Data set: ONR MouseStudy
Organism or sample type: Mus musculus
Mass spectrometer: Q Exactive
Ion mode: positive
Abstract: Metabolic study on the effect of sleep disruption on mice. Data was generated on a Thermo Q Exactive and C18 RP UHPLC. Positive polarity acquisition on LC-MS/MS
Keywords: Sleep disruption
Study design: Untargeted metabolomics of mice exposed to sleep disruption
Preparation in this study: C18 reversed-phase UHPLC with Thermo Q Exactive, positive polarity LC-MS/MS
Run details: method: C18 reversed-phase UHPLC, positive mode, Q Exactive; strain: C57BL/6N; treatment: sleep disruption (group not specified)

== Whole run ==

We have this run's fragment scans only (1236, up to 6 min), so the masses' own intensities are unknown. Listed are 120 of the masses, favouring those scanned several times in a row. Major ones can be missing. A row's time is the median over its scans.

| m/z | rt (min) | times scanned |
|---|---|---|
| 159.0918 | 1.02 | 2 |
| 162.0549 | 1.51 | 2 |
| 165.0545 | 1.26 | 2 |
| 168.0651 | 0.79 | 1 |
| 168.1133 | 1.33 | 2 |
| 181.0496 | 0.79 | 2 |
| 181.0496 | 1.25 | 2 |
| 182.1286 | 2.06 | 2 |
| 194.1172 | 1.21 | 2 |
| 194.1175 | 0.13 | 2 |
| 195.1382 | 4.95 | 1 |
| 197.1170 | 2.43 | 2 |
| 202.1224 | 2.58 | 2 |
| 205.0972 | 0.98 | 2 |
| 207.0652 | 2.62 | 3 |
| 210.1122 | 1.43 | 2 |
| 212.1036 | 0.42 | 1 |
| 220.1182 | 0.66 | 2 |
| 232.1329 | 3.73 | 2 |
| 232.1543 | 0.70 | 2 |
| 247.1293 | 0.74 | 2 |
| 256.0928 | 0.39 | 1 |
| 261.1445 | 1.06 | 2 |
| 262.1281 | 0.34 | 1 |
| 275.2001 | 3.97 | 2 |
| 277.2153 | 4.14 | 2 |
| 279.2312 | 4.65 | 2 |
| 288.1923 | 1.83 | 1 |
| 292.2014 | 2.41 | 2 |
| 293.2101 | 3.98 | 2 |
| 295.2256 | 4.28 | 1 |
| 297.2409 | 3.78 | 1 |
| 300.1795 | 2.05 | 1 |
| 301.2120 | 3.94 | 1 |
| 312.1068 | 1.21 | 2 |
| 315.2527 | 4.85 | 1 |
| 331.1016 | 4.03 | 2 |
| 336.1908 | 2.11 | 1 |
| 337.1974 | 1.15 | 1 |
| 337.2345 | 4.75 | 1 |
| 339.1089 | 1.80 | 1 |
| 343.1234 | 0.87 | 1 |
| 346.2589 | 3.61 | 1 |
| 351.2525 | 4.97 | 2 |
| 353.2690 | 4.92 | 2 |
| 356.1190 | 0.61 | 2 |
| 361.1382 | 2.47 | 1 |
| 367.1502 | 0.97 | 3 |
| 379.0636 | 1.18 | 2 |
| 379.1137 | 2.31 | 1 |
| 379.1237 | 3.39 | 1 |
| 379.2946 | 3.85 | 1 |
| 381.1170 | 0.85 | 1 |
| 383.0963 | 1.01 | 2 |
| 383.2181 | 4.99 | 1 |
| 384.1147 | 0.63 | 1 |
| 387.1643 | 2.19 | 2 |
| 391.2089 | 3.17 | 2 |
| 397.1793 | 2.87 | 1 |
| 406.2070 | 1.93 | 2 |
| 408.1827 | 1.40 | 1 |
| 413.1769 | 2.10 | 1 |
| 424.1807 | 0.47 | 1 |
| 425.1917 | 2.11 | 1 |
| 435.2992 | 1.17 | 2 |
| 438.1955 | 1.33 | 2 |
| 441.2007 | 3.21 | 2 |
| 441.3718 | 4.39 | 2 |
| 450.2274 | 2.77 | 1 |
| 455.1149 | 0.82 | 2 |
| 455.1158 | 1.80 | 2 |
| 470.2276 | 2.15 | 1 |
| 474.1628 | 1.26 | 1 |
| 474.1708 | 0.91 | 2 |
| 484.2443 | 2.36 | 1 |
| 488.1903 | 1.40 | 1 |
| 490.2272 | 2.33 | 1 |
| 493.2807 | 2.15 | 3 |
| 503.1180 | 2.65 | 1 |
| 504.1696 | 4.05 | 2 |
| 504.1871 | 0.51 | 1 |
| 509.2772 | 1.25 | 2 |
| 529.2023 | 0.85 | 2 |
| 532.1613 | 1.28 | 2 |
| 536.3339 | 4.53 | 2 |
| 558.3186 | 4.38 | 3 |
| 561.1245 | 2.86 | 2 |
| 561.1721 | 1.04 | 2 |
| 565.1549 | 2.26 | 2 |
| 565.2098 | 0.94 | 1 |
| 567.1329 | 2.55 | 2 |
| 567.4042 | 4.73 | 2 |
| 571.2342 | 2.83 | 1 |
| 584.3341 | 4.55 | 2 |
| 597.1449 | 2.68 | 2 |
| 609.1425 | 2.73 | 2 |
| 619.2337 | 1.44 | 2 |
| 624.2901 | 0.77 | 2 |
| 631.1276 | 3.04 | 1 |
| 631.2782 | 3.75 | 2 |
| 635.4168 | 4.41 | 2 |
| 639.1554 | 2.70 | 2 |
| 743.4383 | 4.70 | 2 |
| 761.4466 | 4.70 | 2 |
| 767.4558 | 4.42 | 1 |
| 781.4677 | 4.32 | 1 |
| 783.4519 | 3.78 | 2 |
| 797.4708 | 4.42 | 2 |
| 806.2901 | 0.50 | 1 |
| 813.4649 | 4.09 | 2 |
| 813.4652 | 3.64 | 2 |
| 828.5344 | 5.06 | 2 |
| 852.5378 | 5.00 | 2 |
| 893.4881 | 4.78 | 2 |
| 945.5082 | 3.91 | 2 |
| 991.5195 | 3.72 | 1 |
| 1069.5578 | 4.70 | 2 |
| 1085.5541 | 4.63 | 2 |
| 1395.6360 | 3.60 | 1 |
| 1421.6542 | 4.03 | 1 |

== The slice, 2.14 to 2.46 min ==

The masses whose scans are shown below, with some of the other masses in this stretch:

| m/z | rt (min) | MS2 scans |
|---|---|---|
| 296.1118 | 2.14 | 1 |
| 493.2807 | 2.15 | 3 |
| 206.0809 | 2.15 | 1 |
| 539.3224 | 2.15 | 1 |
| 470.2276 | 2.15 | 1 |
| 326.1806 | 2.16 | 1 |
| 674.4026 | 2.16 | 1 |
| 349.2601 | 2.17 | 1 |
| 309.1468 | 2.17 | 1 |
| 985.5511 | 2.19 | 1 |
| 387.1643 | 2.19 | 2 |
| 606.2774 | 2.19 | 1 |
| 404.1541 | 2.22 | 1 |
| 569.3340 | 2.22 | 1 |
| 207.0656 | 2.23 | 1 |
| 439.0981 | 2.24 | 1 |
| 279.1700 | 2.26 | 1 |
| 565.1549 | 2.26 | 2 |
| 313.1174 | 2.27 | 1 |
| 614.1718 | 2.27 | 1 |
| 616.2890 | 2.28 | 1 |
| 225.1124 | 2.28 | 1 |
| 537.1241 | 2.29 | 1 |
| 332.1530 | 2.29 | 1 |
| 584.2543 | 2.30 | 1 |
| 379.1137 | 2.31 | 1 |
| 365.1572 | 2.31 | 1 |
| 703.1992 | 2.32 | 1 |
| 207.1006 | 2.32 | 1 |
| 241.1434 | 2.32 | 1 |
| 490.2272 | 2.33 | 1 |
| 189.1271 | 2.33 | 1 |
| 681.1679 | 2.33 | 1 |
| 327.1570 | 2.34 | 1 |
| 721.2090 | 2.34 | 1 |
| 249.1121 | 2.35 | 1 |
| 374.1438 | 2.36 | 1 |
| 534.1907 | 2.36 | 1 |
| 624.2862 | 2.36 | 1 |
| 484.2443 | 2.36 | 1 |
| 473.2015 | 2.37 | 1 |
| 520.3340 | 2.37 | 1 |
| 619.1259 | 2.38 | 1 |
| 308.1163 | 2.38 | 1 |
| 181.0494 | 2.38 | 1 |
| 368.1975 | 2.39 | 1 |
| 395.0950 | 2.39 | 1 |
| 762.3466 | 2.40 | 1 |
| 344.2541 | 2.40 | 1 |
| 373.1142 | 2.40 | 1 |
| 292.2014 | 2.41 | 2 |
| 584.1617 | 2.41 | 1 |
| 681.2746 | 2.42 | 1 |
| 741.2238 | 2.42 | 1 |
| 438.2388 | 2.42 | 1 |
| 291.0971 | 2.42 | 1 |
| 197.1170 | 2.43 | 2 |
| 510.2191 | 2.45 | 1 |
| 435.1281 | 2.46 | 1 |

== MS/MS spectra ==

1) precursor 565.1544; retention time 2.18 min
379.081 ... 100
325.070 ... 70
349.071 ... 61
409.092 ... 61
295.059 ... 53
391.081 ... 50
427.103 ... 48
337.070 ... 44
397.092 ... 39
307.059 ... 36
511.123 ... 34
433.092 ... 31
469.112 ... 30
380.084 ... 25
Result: Isoschaftoside, C26H28O14, [M+H]+, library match (level 2). SMILES O=c1cc(-c2ccc(O)cc2)oc2c(C3OC(CO)C(O)C(O)C3O)c(O)c(C3OCC(O)C(O)C3O)c(O)c12. (Flavonoids).
Peak assignments: 295.059 C17H11O5+ | 307.059 C18H11O5+ | 325.070 C18H13O6+ | 337.070 C19H13O6+ | 397.092 C21H17O8+ | 427.103 C22H19O9+ | 433.092 C24H17O8+ | 469.112 C24H21O10+ | 511.123 C26H23O11+ (3 H2O lost)

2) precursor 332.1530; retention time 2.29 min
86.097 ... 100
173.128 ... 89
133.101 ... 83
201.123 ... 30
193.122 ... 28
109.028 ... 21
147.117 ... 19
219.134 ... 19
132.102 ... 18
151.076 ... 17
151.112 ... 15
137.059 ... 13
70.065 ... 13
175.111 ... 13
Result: Fragments with one fitting formula: 147.117 C11H15+, 133.101 C10H13+, 86.097 C5H12N+, 70.065 C4H8N+.

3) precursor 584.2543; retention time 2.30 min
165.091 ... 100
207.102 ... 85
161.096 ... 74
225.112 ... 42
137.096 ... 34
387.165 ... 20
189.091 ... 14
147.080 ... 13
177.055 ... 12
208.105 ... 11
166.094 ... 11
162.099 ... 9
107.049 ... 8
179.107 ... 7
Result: Likely formula C24H38O15 ([M+NH4]+, ion C24H42NO15+). Confidence 0.98.
Peak assignments: 107.049 C7H7O+ | 137.096 C9H13O+ | 147.080 C10H11O+ | 161.096 C11H13O+ | 165.091 C10H13O2+ | 177.055 C10H9O3+ | 179.107 C11H15O2+ | 189.091 C12H13O2+ | 207.102 C12H15O3+ | 225.112 C12H17O4+ | 387.165 C18H27O9+

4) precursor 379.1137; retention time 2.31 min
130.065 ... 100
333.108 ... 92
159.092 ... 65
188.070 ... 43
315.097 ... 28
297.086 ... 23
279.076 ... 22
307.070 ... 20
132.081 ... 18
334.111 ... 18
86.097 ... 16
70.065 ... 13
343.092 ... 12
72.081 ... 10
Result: Likely formula C17H18N2O8 ([M+H]+, ion C17H19N2O8+). Confidence 0.98. Likely class: Carboxylic acids and derivatives.
Peak assignments: 70.065 C4H8N+ | 72.081 C4H10N+ | 86.097 C5H12N+ | 130.065 C9H8N+ | 132.081 C9H10N+ | 159.092 C10H11N2+ | 188.070 C11H10NO2+ | 279.076 C16H11N2O3+ | 297.086 C16H13N2O4+ | 307.070 C17H11N2O4+ | 315.097 C16H15N2O5+ (CH2O2 + H2O lost) | 333.108 C16H17N2O6+ (CH2O2 lost) | 343.092 C17H15N2O6+ (2 H2O lost)
Ranked candidates for C17H18N2O8 [M+H]+: NC(Cc1c[nH]c2ccccc12)C(=O)OC(=O)CC(O)(CC(=O)O)C(=O)O: 7% | O=C(O)CC(O)(CC(=O)O)C(=O)NC(Cc1c[nH]c2ccccc12)C(=O)O (in silico): 6% | O=C(O)CC(O)(CC(=O)NC(Cc1c[nH]c2ccccc12)C(=O)O)C(=O)O (in silico): 4% | not listed: 83%

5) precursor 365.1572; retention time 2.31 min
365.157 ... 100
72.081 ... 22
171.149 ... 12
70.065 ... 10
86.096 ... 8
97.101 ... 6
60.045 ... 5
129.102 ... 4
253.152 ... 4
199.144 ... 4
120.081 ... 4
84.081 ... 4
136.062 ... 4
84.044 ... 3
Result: Fragments with one fitting formula: 120.081 C8H10N+, 97.101 C7H13+, 86.096 C5H12N+, 84.081 C5H10N+, 84.044 C4H6NO+, 72.081 C4H10N+, 70.065 C4H8N+, 60.045 C2H6NO+.

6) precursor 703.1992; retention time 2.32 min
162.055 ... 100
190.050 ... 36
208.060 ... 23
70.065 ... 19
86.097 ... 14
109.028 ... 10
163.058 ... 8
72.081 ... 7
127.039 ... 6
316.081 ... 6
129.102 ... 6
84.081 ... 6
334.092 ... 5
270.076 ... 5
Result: Fragments with one fitting formula: 129.102 C6H13N2O+, 127.039 C6H7O3+, 86.097 C5H12N+, 84.081 C5H10N+, 72.081 C4H10N+, 70.065 C4H8N+.

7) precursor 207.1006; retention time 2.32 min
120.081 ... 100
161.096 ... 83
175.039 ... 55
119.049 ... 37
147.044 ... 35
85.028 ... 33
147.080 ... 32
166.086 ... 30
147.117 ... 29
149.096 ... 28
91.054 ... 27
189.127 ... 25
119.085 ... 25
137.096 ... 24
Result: Precursor loses CH2O2 to 161.096, C2H4O2 to 147.080. Fragments with one fitting formula: 147.117 C11H15+, 137.096 C9H13O+, 119.085 C9H11+, 91.054 C7H7+, 85.028 C4H5O2+.

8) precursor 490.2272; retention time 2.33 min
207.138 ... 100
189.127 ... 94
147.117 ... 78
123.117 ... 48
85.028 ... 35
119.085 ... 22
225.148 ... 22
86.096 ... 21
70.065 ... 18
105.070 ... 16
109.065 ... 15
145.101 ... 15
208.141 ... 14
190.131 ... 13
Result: Composition C22H36NO11+; not identified further. Confidence 0.98.
Peak assignments: 85.028 C4H5O2+ | 105.070 C8H9+ | 109.065 C7H9O+ | 119.085 C9H11+ | 123.117 C9H15+ | 145.101 C11H13+ | 147.117 C11H15+ | 189.127 C13H17O+ | 207.138 C13H19O2+ | 225.148 C13H21O3+

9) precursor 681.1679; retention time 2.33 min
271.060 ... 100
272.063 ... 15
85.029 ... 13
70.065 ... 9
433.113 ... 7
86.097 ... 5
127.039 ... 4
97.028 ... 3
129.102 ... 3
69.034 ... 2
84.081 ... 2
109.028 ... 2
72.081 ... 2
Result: [M+H]+ of C30H32O18; a weak lead is O=C(O)CC(=O)OCC1OC(Oc2ccc(-c3cc(=O)c4c(O)cc(OC5OC(CO)C(O)C(O)C5O)cc4o3)cc2)C(O)C(O)C1O or something close to it. Confidence 0.52.
Peak assignments: 85.029 C4H5O2+ | 127.039 C6H7O3+ | 271.060 C15H11O5+ | 433.113 C21H21O10+

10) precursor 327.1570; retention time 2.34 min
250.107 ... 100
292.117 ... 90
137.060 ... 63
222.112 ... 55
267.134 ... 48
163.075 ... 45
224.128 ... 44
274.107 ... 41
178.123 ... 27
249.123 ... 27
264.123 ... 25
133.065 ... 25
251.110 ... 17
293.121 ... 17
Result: Tentative composition C20H23O4+. The call may need more than this one scan. Much of the strong signal is not assigned to this ion.

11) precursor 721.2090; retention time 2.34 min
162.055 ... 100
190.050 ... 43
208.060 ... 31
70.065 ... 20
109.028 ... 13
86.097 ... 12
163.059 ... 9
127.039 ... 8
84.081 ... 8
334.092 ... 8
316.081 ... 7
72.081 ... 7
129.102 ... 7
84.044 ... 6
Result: Fragments with one fitting formula: 127.039 C6H7O3+, 86.097 C5H12N+, 84.081 C5H10N+, 84.044 C4H6NO+, 72.081 C4H10N+, 70.065 C4H8N+.

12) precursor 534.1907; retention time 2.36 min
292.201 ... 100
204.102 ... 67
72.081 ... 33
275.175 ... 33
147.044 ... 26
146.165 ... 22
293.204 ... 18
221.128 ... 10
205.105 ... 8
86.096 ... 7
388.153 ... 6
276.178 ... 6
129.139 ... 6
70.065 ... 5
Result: Likely formula C25H31N3O8S ([M+H]+, ion C25H32N3O8S+). Confidence 0.89. Likely class: Organic sulfuric acids and derivatives.
Peak assignments: 70.065 C4H8N+ | 72.081 C4H10N+ | 86.096 C5H12N+ | 129.139 C7H17N2+ | 146.165 C7H20N3+ | 147.044 C9H7O2+ | 204.102 C12H14NO2+ | 221.128 C12H17N2O2+ | 275.175 C16H23N2O2+ | 292.201 C16H26N3O2+
Ranked candidates for C25H31N3O8S [M+H]+: O=C(C=Cc1ccc(O)cc1)NCCCCNCCCNC(=O)C=Cc1ccc(O)c(OS(=O)(=O)O)c1 (in silico): 12% | O=C(C=Cc1ccc(O)cc1)NCCCCNCCCNC(=O)C=Cc1ccc(OS(=O)(=O)O)c(O)c1 (in silico): 5% | not listed: 83%

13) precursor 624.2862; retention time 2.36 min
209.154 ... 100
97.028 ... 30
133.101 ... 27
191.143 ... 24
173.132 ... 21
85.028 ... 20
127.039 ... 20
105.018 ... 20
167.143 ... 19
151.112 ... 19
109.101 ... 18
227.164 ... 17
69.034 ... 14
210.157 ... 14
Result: [M+NH4]+ of C27H42O15; a weak lead is CC(CCC1C(CO)=CC(=O)CC1(C)C)OC1OC(COC(=O)CC(=O)O)C(O)C(O)C1OC1OCC(O)(CO)C1O or something close to it. Confidence 0.51.
Peak assignments: 69.034 C4H5O+ | 85.028 C4H5O2+ | 97.028 C5H5O2+ | 105.018 C3H5O4+ | 109.101 C8H13+ | 127.039 C6H7O3+ | 133.101 C10H13+ | 151.112 C10H15O+ | 167.143 C11H19O+ | 173.132 C13H17+ | 191.143 C13H19O+ | 209.154 C13H21O2+ | 227.164 C13H23O3+
Ranked candidates for C27H42O15 [M+NH4]+: CC(CCC1C(CO)=CC(=O)CC1(C)C)OC1OC(COC(=O)CC(=O)O)C(O)C(O)C1OC1OCC(O)(CO)C1O: 23% | not listed: 77%

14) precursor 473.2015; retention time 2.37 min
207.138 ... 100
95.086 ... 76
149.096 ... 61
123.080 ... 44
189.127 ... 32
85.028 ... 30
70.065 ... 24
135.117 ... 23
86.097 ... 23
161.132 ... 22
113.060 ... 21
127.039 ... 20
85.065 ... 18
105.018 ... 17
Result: Precursor loses C12H20O10 to 149.096. Fragments with one fitting formula: 161.132 C12H17+, 135.117 C10H15+, 105.018 C3H5O4+, 95.086 C7H11+, 86.097 C5H12N+, 85.065 C5H9O+, 85.028 C4H5O2+, 70.065 C4H8N+.

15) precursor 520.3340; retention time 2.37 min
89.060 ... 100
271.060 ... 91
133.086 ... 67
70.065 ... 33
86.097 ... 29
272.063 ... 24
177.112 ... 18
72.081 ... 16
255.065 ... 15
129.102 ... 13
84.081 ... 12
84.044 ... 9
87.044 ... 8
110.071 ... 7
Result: Tentative composition C22H50NO12+. Confidence 0.81. Likely class: Organooxygen compounds.
Peak assignments: 87.044 C4H7O2+ | 89.060 C4H9O2+ | 133.086 C6H13O3+ | 177.112 C8H17O4+

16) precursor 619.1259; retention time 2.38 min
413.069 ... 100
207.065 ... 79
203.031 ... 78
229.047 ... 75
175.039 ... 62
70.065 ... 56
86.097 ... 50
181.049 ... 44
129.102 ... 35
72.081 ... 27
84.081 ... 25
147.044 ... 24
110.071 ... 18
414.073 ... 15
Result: Fragments with one fitting formula: 86.097 C5H12N+, 84.081 C5H10N+, 72.081 C4H10N+, 70.065 C4H8N+.

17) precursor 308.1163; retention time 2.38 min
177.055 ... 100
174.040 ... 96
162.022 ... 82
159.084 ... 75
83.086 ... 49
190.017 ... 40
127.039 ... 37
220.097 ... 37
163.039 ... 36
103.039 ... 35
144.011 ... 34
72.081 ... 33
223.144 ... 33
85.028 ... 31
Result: Ranked ion formulas (unconfirmed): C12H22NO6S+ 0.81. Top candidate: [M+H]+ of C12H21NO6S. If C12H22NO6S+: fragment formulas: 220.097 C12H14NO3+, 190.017 C6H8NO4S+, 177.055 C10H9O3+, 174.040 C6H8NO5+, 163.039 C9H7O3+, 162.022 C5H8NO3S+, 159.084 C8H15OS+, 144.011 C5H6NO2S+, 127.039 C6H7O3+, 103.039 C4H7O3+, 85.028 C4H5O2+, 83.086 C6H11+, 72.081 C4H10N+.

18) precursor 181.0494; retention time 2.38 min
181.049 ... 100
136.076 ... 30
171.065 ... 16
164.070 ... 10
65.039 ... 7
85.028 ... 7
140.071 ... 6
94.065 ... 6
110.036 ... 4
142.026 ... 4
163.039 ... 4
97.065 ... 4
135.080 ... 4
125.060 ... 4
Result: Composition C9H9O4+; not identified further.

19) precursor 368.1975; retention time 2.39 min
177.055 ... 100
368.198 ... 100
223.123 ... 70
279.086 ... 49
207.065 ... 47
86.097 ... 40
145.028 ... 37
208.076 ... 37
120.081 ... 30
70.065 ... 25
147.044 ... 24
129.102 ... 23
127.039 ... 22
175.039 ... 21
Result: Fragments with one fitting formula: 129.102 C6H13N2O+, 127.039 C6H7O3+, 120.081 C8H10N+, 86.097 C5H12N+, 70.065 C4H8N+.

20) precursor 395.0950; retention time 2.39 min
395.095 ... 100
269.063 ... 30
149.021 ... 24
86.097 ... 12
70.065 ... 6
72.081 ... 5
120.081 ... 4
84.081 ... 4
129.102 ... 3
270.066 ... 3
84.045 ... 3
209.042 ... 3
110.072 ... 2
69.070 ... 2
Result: Fragments with one fitting formula: 120.081 C8H10N+, 86.097 C5H12N+, 84.081 C5H10N+, 84.045 C4H6NO+, 72.081 C4H10N+, 70.065 C4H8N+, 69.070 C5H9+.

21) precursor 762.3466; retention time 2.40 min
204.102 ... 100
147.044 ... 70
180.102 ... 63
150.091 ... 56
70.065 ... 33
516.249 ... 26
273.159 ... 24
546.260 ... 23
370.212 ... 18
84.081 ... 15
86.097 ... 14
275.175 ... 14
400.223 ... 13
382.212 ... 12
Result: Fragments with one fitting formula: 86.097 C5H12N+, 84.081 C5H10N+, 70.065 C4H8N+.

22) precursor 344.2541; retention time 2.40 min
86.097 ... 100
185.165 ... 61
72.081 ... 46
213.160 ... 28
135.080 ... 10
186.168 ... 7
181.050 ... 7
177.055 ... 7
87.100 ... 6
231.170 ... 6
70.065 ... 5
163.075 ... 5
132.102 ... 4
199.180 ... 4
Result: Likely formula C17H33N3O4 ([M+H]+, ion C17H34N3O4+). Confidence 0.98. Likely class: Polypeptides.
Peak assignments: 70.065 C4H8N+ | 72.081 C4H10N+ | 86.097 C5H12N+ | 132.102 C6H14NO2+ | 135.080 C9H11O+ | 163.075 C10H11O2+ | 177.055 C10H9O3+ | 181.050 C9H9O4+ | 185.165 C10H21N2O+ | 199.180 C11H23N2O+ | 213.160 C11H21N2O2+ | 231.170 C11H23N2O3+
Ranked candidates for C17H33N3O4 [M+H]+: Val-Ile-Ile, CCC(C)C(NC(=O)C(NC(=O)C(N)C(C)C)C(C)CC)C(=O)O: 6% | Val-Ile-Leu, CCC(C)C(NC(=O)C(N)C(C)C)C(=O)NC(CC(C)C)C(=O)O: 4% | Val-Leu-Ile, CCC(C)C(NC(=O)C(CC(C)C)NC(=O)C(N)C(C)C)C(=O)O: 3% | not listed: 87%

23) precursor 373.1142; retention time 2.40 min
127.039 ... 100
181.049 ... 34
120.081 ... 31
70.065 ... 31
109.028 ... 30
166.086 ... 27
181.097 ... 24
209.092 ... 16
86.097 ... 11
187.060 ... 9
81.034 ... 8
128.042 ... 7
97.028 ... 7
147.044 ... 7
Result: Fragments with one fitting formula: 120.081 C8H10N+, 86.097 C5H12N+, 81.034 C5H5O+, 70.065 C4H8N+. Ranked ion formulas (unconfirmed): C17H17N4O6+ 0.35.

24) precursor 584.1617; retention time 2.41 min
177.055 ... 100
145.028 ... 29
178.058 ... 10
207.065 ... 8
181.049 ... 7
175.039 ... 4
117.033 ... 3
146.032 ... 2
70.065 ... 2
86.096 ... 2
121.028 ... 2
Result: Tentative composition C25H30NO15+. Confidence 0.87.
Peak assignments: 145.028 C9H5O2+ | 177.055 C10H9O3+ | 181.049 C9H9O4+ | 207.065 C11H11O4+
Ranked candidates for C25H26O15 [M+NH4]+: COc1cc(C=CC(=O)OC(C(=O)O)C(O)C(O)C(OC(=O)c2cc(OC)c(O)c(OC)c2)C(=O)O)ccc1O (in silico): 9% | COc1cc(C=CC(=O)OC(C(O)C(=O)O)C(O)C(OC(=O)c2cc(OC)c(O)c(OC)c2)C(=O)O)ccc1O (in silico): 4% | not listed: 87%

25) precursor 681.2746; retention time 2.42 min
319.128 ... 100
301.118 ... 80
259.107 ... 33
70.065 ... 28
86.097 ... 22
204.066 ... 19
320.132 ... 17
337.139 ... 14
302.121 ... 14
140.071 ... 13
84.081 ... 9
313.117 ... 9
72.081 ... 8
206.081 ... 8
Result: Fragments with one fitting formula: 86.097 C5H12N+, 84.081 C5H10N+, 72.081 C4H10N+, 70.065 C4H8N+.

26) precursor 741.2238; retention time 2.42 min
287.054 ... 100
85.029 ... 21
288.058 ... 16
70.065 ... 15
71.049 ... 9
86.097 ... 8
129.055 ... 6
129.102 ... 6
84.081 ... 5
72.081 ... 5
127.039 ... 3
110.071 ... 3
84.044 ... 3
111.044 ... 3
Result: Fragments with one fitting formula: 86.097 C5H12N+, 85.029 C4H5O2+, 71.049 C4H7O+, 70.065 C4H8N+.

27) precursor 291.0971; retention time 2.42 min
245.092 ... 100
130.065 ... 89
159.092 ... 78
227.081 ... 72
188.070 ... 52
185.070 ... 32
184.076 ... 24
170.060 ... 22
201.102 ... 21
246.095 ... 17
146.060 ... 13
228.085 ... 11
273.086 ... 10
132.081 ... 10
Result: [M+H]+ of C14H14N2O5; best candidate, uncertain: Malonyltryptophan, O=C(O)CC(=O)NC(Cc1c[nH]c2ccccc12)C(=O)O. Confidence 0.67. Likely class: Carboxylic acids and derivatives.
Peak assignments: 130.065 C9H8N+ | 132.081 C9H10N+ | 146.060 C9H8NO+ | 159.092 C10H11N2+ | 170.060 C11H8NO+ | 184.076 C12H10NO+ | 185.070 C11H9N2O+ | 188.070 C11H10NO2+ | 201.102 C12H13N2O+ (C2H2O4 lost) | 227.081 C13H11N2O2+ (CH2O2 + H2O lost) | 245.092 C13H13N2O3+ (CH2O2 lost) | 273.086 C14H13N2O4+ (H2O lost)
Ranked candidates for C14H14N2O5 [M+H]+: Malonyltryptophan, O=C(O)CC(=O)NC(Cc1c[nH]c2ccccc12)C(=O)O: 67% | not listed: 33%

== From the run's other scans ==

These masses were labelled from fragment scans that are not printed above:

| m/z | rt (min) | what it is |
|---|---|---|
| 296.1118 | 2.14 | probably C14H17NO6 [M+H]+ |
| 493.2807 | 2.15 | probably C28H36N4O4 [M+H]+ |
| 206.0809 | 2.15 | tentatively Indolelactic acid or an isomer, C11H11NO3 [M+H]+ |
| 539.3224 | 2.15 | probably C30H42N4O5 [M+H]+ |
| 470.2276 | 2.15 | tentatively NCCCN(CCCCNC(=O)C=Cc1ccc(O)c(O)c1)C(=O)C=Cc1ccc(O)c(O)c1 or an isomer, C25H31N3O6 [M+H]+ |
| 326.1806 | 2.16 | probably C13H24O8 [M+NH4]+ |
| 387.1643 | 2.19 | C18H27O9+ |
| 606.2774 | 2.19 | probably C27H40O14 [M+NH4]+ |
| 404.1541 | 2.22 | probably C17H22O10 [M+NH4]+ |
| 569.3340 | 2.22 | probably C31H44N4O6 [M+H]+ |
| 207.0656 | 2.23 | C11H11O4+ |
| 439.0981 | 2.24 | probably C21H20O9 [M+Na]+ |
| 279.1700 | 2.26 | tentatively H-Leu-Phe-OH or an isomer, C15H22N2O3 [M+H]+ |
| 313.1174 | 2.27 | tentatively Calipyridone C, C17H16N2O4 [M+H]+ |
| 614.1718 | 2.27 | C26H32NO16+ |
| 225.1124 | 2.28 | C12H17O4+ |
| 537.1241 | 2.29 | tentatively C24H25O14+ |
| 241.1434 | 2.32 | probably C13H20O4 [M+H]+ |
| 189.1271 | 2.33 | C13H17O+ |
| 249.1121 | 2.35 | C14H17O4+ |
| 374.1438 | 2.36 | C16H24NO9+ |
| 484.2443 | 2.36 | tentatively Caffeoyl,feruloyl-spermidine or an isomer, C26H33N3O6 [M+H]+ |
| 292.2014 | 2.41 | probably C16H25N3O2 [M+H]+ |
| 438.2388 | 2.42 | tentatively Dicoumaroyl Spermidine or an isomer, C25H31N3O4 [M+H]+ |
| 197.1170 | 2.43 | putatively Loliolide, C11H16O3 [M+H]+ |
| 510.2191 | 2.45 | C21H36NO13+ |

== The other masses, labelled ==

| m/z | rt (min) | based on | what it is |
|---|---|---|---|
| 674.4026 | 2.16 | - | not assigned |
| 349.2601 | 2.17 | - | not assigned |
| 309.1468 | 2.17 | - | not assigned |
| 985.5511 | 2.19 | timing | probably [2M+H]+ of the molecule that gives 493.2807 (C28H36N4O4) |
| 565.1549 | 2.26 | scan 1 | putatively Isoschaftoside, C26H28O14 [M+H]+ |
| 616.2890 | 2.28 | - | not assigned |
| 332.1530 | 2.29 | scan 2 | not assigned |
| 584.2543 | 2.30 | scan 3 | probably C24H38O15 [M+NH4]+ |
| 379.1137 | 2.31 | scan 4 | probably C17H18N2O8 [M+H]+ |
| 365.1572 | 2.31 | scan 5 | not assigned |
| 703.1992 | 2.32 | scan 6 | not assigned |
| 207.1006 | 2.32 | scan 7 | not assigned |
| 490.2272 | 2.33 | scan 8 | C22H36NO11+ |
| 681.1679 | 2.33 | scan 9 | tentatively O=C(O)CC(=O)OCC1OC(Oc2ccc(-c3cc(=O)c4c(O)cc(OC5OC(CO)C(O)C(O)C5O)cc4o3)cc2)C(O)C(O)C1O or an isomer, C30H32O18 [M+H]+ |
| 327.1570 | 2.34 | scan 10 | tentatively C20H23O4+ (the spectrum may be mixed) |
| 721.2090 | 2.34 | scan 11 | not assigned |
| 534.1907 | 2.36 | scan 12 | probably C25H31N3O8S [M+H]+ |
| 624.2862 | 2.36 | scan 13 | tentatively CC(CCC1C(CO)=CC(=O)CC1(C)C)OC1OC(COC(=O)CC(=O)O)C(O)C(O)C1OC1OCC(O)(CO)C1O or an isomer, C27H42O15 [M+NH4]+ |
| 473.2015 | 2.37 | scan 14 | not assigned |
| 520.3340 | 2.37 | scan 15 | tentatively C22H50NO12+ |
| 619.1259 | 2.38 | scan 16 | not assigned |
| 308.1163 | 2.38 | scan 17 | not assigned |
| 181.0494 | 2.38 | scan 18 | probably C9H9O4+ |
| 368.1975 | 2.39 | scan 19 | not assigned |
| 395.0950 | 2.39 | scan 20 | not assigned |
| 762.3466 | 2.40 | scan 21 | not assigned |
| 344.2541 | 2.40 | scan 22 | probably C17H33N3O4 [M+H]+ |
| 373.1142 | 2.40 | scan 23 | not assigned |
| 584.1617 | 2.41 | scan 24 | tentatively C25H30NO15+ |
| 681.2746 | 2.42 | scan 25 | not assigned |
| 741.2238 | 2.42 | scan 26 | not assigned |
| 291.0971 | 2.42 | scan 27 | tentatively Malonyltryptophan, C14H14N2O5 [M+H]+ |
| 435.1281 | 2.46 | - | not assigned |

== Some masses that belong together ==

- At 2.15 min, 2 masses probably come from one molecule, C28H36N4O4: 493.2807 [M+H]+ and 985.5511 [2M+H]+.